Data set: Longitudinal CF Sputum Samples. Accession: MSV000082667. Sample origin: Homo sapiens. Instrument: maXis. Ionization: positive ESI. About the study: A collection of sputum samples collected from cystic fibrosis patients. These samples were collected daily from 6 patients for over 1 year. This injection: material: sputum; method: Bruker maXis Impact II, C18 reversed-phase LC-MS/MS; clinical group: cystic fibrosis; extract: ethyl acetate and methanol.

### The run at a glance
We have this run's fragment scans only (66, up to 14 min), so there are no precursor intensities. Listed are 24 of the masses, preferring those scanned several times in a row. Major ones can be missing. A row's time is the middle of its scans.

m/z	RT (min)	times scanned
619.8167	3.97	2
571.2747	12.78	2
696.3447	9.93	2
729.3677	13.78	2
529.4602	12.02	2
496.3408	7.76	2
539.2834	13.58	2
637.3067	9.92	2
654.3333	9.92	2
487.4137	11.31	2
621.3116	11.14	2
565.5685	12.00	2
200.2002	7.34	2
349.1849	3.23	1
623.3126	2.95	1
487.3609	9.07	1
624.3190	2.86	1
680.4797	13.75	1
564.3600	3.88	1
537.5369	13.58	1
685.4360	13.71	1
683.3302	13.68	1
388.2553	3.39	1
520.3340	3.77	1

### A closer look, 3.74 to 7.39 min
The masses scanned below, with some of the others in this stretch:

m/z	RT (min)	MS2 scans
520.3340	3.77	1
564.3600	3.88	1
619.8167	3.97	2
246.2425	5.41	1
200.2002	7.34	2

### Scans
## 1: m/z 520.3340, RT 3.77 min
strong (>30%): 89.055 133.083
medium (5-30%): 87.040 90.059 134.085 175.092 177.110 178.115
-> Best ion formula, uncertain: C22H50NO12+. This scan alone may not settle the call. Some main peaks are unassigned, so the spectrum may be mixed.

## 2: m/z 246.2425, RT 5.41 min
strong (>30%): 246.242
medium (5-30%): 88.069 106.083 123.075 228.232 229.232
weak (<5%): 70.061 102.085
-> The ion is C14H32NO2+. This scan alone may not settle the call.

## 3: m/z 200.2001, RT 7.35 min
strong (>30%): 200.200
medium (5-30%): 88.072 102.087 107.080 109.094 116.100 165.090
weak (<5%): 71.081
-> Best ion formula, uncertain: C12H26NO+.

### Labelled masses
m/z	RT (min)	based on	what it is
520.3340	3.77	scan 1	tentatively C22H50NO12+ (the spectrum may be mixed)
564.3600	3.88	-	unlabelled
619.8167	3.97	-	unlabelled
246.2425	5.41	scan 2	probably C14H32NO2+
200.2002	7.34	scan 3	tentatively C12H26NO+